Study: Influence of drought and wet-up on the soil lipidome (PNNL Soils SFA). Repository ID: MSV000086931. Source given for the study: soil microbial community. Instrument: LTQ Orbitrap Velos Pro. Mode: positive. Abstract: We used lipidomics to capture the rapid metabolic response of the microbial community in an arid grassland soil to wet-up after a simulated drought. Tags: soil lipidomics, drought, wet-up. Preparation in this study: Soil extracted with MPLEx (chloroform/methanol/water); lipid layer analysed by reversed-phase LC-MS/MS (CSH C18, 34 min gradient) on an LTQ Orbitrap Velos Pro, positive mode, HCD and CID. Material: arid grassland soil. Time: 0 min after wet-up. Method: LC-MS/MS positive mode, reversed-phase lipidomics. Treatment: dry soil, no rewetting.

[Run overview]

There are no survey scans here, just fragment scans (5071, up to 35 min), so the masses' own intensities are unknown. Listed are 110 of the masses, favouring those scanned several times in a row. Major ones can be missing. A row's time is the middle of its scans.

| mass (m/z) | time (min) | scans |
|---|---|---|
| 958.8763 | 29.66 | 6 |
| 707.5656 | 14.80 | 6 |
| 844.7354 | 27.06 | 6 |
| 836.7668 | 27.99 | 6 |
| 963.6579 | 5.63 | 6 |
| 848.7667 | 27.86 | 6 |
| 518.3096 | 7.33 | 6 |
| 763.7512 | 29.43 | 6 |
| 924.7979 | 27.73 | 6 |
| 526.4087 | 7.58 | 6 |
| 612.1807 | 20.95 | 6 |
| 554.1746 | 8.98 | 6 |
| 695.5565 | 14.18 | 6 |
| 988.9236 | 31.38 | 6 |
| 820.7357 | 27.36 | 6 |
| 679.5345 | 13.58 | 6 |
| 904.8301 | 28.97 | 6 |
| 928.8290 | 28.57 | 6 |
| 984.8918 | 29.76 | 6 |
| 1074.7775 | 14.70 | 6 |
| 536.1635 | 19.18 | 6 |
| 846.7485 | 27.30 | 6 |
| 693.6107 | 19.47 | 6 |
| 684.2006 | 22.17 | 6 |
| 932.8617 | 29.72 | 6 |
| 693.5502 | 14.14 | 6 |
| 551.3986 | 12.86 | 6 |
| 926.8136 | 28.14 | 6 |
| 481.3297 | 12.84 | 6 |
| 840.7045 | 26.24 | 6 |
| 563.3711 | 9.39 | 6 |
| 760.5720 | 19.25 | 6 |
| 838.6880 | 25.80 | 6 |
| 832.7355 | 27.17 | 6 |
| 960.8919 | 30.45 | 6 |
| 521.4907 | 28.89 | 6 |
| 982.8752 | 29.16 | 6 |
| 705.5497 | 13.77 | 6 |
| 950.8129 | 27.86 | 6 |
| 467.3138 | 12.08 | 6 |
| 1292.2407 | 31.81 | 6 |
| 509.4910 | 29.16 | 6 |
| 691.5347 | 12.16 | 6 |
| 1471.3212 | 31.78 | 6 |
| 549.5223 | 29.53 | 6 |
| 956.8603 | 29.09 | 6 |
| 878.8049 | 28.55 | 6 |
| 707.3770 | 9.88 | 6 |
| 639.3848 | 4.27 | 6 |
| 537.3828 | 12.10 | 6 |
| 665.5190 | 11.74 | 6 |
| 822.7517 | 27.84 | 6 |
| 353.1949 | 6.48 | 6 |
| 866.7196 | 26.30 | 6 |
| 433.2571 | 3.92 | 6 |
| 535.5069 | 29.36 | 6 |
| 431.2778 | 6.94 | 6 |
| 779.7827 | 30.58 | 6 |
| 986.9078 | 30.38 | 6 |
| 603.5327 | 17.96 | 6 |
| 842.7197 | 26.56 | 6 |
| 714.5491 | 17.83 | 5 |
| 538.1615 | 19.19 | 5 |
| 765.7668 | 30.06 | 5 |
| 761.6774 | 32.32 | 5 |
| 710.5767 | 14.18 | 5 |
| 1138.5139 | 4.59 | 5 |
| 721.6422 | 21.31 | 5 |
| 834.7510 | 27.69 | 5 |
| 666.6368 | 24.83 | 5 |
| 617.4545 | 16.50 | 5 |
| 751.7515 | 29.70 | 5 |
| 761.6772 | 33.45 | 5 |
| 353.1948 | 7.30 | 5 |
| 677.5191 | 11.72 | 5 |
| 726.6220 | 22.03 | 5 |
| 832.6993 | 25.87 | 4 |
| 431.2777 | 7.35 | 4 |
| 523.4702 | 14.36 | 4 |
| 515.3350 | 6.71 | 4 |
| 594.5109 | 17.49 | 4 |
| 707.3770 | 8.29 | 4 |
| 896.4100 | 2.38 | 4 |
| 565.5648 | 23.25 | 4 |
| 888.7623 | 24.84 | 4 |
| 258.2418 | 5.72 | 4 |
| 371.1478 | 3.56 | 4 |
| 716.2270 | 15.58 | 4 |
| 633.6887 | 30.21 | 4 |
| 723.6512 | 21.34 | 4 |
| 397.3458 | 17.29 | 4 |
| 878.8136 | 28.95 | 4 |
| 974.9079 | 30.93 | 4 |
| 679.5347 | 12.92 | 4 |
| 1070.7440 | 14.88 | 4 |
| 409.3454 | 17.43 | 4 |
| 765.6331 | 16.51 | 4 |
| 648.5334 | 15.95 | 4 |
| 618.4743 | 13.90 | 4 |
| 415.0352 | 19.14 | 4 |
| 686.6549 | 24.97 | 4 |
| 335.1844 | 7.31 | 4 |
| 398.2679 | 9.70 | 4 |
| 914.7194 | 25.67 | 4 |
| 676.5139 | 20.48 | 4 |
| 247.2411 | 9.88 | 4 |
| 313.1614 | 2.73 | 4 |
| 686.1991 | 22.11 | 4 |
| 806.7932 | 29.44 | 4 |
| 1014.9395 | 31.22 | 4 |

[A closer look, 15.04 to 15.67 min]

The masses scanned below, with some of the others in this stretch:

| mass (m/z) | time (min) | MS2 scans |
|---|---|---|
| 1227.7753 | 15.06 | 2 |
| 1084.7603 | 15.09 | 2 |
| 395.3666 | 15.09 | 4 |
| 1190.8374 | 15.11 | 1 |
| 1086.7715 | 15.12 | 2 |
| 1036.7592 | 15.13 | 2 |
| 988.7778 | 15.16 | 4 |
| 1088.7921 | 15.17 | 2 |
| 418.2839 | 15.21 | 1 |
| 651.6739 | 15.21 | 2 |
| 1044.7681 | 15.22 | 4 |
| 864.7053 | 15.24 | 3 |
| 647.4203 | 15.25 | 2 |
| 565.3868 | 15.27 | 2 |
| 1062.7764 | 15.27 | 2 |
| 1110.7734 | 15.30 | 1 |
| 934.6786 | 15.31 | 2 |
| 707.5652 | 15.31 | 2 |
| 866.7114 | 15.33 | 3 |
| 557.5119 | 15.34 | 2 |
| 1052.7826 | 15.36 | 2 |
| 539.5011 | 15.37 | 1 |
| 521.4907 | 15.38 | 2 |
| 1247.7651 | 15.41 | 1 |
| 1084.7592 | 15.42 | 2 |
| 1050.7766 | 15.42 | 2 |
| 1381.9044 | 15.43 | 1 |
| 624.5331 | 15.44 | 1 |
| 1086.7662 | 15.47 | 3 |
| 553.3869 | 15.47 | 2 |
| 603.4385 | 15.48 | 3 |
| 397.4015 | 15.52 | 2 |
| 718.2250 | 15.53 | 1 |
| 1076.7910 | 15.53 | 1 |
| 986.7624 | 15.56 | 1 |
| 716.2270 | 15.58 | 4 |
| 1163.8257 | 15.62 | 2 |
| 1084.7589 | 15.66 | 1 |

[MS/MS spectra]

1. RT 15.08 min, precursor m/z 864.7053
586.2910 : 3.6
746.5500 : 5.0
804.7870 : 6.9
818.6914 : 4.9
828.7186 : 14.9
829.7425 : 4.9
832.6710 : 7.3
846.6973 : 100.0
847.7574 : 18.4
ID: The ion is C55H94NO6+.
Annotated peaks: 846.6973: C55H92NO5+ loss of H2O

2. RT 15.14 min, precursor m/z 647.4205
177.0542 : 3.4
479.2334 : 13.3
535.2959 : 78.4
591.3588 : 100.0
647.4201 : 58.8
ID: Losses from the precursor: C4H8 to 591.3588. Candidate ion formulas, none certain: C30H63O14+, score 0.49.

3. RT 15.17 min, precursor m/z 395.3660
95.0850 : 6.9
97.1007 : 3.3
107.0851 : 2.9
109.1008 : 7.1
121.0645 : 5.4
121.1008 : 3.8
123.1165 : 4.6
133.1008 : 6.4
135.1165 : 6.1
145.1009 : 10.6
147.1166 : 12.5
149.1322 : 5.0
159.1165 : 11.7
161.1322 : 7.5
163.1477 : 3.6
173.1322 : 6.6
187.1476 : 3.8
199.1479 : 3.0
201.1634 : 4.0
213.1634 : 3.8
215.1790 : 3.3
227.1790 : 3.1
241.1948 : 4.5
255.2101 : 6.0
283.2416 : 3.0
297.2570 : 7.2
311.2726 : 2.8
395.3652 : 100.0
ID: Tentative composition C29H47+. Likely class: Steroids and steroid derivatives.
Structure candidates, most likely first: Ikshusterol, CCC(CCC(C)C1CCC2C3C(O)C=C4CC(O)CCC4(C)C3CCC12C)C(C)C as [M+H-2H2O]+, p=0.19 | Stigmast-4-ene-3,6-diol, CCC(CCC(C)C1CCC2C3CC(O)C4=CC(O)CCC4(C)C3CCC12C)C(C)C as [M+H-2H2O]+, p=0.04 | CCC(CCC(C)C1CCC2C3C=CC4=CC=CCC4(C)C3CCC12C)C(C)C as [M+H]+, p=0.04 | something else, p=0.73
Annotated peaks: 95.0850: C7H11+ | 97.1007: C7H13+ | 107.0851: C8H11+ | 109.1008: C8H13+ | 121.1008: C9H13+ | 123.1165: C9H15+ | 133.1008: C10H13+ | 135.1165: C10H15+ | 145.1009: C11H13+ | 147.1166: C11H15+ | 149.1322: C11H17+ | 159.1165: C12H15+ | 161.1322: C12H17+ | 163.1477: C12H19+ | 173.1322: C13H17+ | 187.1476: C14H19+ | 199.1479: C15H19+ | 201.1634: C15H21+ | 213.1634: C16H21+ | 215.1790: C16H23+ | 227.1790: C17H23+ | 241.1948: C18H25+ | 255.2101: C19H27+ | 283.2416: C21H31+ | 297.2570: C22H33+ loss of C7H14 | 311.2726: C23H35+ loss of C6H12 | 395.3652: C29H47+ (precursor)

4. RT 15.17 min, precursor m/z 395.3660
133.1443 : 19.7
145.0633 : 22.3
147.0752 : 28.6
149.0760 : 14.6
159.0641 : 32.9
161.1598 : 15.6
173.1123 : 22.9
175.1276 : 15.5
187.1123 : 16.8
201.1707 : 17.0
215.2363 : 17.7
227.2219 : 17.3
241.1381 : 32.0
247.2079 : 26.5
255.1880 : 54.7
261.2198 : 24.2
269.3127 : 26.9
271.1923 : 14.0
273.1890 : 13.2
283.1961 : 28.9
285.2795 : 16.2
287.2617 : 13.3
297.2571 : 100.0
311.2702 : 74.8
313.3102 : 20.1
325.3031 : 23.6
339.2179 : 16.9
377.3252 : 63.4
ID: Tentative composition C29H47+. Much of the strong signal is not assigned to this ion.

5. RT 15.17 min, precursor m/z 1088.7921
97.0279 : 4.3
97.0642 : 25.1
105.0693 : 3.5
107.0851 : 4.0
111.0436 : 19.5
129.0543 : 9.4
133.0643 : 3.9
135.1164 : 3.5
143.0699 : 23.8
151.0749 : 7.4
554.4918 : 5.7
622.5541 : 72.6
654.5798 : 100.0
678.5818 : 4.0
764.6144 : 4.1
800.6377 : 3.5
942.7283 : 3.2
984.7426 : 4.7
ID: Small ions: 143.0699 C7H11O3+, 129.0543 C6H9O3+, 111.0436 C6H7O2+.

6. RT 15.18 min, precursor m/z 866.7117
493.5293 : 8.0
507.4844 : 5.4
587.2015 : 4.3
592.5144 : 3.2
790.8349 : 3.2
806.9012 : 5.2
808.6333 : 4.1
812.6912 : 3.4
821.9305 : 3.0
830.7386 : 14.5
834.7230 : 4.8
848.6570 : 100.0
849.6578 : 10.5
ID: Tentative composition C55H94NO6+. The selected precursor is its M+2 isotope peak.

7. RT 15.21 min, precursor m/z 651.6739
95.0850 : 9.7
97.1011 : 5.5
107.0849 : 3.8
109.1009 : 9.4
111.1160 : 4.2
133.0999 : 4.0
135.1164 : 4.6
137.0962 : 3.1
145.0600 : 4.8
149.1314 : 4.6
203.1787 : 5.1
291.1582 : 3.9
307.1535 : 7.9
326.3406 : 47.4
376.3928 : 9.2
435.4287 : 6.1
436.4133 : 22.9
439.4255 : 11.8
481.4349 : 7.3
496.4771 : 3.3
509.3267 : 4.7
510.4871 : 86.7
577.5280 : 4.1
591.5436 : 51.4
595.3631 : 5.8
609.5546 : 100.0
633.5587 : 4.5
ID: Small ions: 109.1009 C8H13+, 97.1011 C7H13+, 95.0850 C7H11+.

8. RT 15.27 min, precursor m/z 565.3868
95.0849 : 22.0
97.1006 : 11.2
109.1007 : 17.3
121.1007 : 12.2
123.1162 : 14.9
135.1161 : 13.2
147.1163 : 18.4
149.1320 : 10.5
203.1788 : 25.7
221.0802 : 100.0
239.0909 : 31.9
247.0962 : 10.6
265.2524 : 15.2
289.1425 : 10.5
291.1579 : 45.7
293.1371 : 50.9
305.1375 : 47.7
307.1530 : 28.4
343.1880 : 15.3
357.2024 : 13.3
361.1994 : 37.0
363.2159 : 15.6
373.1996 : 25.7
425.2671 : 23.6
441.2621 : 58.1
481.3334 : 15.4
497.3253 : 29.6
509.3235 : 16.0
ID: Ion C36H53O5+, likely [M+H]+ of C36H52O5; structure open.
Structure candidates for C36H52O5 [M+H]+, most likely first: CCC(C)C(=O)C12C(=O)C3=C(OC(C)(C)C4OC34)C(CC=C(C)C)(CC(CC=C(C)C)C1(C)CCC=C(C)C)C2=O (in silico), p=0.14 | something else, p=0.86
Annotated peaks: 95.0849: C7H11+ | 97.1006: C7H13+ | 109.1007: C8H13+ | 121.1007: C9H13+ | 123.1162: C9H15+ | 135.1161: C10H15+ | 147.1163: C11H15+ | 149.1320: C11H17+ | 203.1788: C15H23+ | 221.0802: C12H13O4+ | 239.0909: C12H15O5+ | 247.0962: C14H15O4+ | 265.2524: C18H33O+ | 289.1425: C17H21O4+ | 291.1579: C17H23O4+ | 293.1371: C16H21O5+ | 305.1375: C17H21O5+ | 307.1530: C17H23O5+ | 343.1880: C21H27O4+ | 361.1994: C21H29O5+ | 363.2159: C21H31O5+ | 373.1996: C22H29O5+ | 425.2671: C27H37O4+ | 441.2621: C27H37O5+ | 497.3253: C31H45O5+ loss of C5H8 | 509.3235: C32H45O5+ loss of C4H8

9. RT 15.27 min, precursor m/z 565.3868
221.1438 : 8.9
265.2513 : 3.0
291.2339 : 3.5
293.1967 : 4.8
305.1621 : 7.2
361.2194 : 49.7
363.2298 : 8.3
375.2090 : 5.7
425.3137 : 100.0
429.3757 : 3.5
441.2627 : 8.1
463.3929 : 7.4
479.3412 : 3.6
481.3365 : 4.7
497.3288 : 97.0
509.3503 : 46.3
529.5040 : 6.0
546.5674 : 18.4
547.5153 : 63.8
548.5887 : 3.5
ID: Tentative composition C36H53O5+. This scan alone may not settle the call. Much of the strong signal is not assigned to this ion.

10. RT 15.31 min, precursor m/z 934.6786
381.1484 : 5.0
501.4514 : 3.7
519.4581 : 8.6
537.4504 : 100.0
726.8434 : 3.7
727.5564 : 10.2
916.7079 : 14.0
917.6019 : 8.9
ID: Tentatively the lipid Hex2Cer 38:0;O4 (C50H97NO15, [M+H-H2O]+).
Annotated peaks: 381.1484: C26H21O3+ | 519.4581: C30H63O6+ | 537.4504: C33H61O5+ | 727.5564: C38H79O12+

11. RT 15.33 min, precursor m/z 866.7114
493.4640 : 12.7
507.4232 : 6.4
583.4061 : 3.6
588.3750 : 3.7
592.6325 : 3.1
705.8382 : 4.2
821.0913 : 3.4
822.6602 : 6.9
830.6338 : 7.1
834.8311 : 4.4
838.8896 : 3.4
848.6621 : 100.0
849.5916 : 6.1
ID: Tentative composition C55H94NO6+. The selected precursor is its M+2 isotope peak.

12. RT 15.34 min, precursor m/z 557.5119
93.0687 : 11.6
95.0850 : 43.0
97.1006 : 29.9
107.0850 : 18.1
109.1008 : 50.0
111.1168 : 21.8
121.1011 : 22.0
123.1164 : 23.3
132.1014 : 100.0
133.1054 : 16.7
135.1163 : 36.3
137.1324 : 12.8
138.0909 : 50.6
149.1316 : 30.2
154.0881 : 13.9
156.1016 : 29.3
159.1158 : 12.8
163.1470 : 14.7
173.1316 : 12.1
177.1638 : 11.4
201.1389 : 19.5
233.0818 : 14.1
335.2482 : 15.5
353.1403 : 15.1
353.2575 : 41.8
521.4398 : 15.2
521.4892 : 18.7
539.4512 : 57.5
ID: Tentative composition C34H69O5+.

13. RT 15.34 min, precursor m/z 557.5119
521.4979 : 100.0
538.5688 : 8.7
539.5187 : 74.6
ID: Tentative composition C34H69O5+.

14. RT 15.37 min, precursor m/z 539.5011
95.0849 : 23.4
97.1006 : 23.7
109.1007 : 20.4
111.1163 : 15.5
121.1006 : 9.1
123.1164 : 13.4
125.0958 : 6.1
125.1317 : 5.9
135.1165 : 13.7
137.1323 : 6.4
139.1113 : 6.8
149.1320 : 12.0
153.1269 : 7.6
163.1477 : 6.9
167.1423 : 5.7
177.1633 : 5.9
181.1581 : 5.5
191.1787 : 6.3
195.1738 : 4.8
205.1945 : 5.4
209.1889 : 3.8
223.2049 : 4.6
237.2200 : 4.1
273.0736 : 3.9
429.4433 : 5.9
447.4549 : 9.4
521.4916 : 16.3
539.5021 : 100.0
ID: The ion is C34H67O4+.
Annotated peaks: 95.0849: C7H11+ | 97.1006: C7H13+ | 109.1007: C8H13+ | 111.1163: C8H15+ | 121.1006: C9H13+ | 123.1164: C9H15+ | 125.0958: C8H13O+ | 125.1317: C9H17+ | 135.1165: C10H15+ | 137.1323: C10H17+ | 139.1113: C9H15O+ | 149.1320: C11H17+ | 153.1269: C10H17O+ | 163.1477: C12H19+ | 167.1423: C11H19O+ | 177.1633: C13H21+ | 181.1581: C12H21O+ | 191.1787: C14H23+ | 195.1738: C13H23O+ | 205.1945: C15H25+ | 209.1889: C14H25O+ | 223.2049: C15H27O+ | 237.2200: C16H29O+ | 429.4433: C31H57+ | 447.4549: C31H59O+ loss of C3H8O3 | 521.4916: C34H65O3+ loss of H2O | 539.5021: C34H67O4+ (precursor)

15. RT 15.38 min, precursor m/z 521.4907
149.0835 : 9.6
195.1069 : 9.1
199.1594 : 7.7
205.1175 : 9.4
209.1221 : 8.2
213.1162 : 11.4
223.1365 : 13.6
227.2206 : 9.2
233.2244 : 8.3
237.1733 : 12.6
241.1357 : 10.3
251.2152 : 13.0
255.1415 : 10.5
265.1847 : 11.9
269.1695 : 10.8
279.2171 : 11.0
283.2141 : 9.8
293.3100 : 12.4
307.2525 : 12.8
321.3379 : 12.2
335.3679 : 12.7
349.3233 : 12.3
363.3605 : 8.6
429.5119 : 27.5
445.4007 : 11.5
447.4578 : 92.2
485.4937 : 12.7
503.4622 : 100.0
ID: The ion is C34H65O3+. This ion alone may not settle the call. Much of the strong signal is not assigned to this ion.

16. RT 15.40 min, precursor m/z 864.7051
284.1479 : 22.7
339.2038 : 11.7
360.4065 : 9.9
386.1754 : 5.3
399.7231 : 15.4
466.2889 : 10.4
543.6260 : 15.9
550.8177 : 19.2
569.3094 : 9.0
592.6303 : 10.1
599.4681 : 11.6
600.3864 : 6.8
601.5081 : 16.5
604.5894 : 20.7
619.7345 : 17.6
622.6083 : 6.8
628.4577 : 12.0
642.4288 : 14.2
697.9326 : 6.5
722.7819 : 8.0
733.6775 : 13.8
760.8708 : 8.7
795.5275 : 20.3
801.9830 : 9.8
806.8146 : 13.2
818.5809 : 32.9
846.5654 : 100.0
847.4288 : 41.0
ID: Tentative composition C55H94NO6+. Much of the strong signal is not assigned to this ion.

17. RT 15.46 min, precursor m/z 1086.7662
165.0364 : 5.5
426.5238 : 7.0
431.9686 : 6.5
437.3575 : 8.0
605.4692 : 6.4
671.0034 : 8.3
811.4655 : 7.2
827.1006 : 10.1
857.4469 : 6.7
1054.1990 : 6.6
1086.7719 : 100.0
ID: Tentative composition C70H104NO8+. This ion alone may not settle the call.

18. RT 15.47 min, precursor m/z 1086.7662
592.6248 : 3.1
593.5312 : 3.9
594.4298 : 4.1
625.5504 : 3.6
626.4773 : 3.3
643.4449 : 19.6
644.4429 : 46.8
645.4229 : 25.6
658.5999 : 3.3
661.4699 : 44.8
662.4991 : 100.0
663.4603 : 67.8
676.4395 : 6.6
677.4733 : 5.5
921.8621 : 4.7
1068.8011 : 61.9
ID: Tentative composition C70H104NO8+. This ion alone may not settle the call.
Annotated peaks: 643.4449: C38H61NO7+• | 644.4429: C45H58NO2+ | 645.4229: C37H59NO8+• | 661.4699: C42H63NO5+• | 662.4991: C39H68NO7+ | 663.4603: C42H63O6+ | 677.4733: C43H65O6+

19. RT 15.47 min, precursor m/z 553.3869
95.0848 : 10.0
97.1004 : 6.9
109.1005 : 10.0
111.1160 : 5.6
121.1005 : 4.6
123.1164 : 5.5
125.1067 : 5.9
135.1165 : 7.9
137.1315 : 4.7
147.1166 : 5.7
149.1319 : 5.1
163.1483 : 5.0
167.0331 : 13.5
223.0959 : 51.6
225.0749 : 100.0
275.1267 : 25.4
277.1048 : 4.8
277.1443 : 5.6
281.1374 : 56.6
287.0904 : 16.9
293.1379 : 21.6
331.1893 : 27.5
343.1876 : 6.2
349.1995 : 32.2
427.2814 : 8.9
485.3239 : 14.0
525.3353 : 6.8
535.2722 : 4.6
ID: Ion C35H53O5+, likely [M+H]+ of C35H52O5; structure open. Likely class: Prenol lipids.
Annotated peaks: 95.0848: C7H11+ | 97.1004: C7H13+ | 109.1005: C8H13+ | 111.1160: C8H15+ | 121.1005: C9H13+ | 123.1164: C9H15+ | 135.1165: C10H15+ | 137.1315: C10H17+ | 147.1166: C11H15+ | 149.1319: C11H17+ | 163.1483: C12H19+ | 167.0331: C8H7O4+ | 223.0959: C12H15O4+ | 225.0749: C11H13O5+ | 275.1267: C16H19O4+ | 277.1048: C15H17O5+ | 281.1374: C15H21O5+ | 287.0904: C16H15O5+ | 293.1379: C16H21O5+ | 331.1893: C20H27O4+ | 343.1876: C21H27O4+ | 349.1995: C20H29O5+ | 427.2814: C27H39O4+ | 485.3239: C30H45O5+ loss of C5H8

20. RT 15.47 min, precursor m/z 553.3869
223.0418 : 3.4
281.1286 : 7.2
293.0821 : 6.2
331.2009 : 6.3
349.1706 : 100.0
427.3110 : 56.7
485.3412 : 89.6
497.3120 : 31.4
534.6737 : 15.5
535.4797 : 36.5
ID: Tentative composition C35H53O5+. This scan alone may not settle the call. Much of the strong signal is not assigned to this ion.

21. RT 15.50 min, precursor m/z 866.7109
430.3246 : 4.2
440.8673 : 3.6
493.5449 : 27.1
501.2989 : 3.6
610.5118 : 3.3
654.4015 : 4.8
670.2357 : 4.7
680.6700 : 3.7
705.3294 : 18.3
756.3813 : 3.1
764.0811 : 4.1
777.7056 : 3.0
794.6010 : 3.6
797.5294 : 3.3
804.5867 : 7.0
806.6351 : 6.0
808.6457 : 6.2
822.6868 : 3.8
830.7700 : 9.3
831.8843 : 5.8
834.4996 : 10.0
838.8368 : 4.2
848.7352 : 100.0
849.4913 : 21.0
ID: Tentative composition C55H94NO6+. The selected precursor is its M+2 isotope peak.

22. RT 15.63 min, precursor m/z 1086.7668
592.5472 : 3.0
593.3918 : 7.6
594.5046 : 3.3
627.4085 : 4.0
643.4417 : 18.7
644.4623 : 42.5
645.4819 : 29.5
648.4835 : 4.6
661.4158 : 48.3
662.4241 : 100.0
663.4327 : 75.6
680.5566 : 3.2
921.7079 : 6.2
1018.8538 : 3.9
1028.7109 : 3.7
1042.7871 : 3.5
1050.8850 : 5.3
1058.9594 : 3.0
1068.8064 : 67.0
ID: Tentative composition C70H104NO8+. This ion alone may not settle the call.

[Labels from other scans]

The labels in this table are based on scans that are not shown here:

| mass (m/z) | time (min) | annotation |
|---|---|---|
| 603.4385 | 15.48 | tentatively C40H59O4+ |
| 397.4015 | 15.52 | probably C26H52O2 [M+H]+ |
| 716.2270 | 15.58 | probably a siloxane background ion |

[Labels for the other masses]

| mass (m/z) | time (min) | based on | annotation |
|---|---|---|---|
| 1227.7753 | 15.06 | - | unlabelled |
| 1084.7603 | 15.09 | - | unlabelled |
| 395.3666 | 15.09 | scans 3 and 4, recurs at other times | tentatively C29H47+ (perhaps background, or a peak's tail) |
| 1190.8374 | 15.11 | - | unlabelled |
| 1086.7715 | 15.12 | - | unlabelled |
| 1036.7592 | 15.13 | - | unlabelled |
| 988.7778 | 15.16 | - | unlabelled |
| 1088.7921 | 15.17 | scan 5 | unlabelled |
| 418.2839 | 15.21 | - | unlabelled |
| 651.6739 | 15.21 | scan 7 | unlabelled |
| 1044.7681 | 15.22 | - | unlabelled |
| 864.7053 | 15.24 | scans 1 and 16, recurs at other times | C55H94NO6+ (perhaps background, or a peak's tail) |
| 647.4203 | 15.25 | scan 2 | unlabelled |
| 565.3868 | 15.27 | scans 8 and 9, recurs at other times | probably C36H52O5 [M+H]+ (perhaps background, or a peak's tail) |
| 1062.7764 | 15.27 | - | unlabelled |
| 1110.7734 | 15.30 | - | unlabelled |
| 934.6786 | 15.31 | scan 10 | tentatively Hex2Cer 38:0;O4, C50H97NO15 [M+H-H2O]+ |
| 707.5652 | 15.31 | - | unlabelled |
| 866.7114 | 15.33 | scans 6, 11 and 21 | perhaps an isotope peak of C55H94NO6+ |
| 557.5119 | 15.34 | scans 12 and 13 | tentatively C34H69O5+ |
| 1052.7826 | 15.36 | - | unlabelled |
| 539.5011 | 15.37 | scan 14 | C34H67O4+ |
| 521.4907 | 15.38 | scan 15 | probably C34H65O3+ (the spectrum may be mixed) |
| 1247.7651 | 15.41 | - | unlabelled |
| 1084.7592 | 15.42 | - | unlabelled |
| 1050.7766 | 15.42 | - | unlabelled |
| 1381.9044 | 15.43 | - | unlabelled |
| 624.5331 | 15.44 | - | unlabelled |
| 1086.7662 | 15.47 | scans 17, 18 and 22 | tentatively C70H104NO8+ |
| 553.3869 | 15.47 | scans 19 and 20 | probably C35H52O5 [M+H]+ |
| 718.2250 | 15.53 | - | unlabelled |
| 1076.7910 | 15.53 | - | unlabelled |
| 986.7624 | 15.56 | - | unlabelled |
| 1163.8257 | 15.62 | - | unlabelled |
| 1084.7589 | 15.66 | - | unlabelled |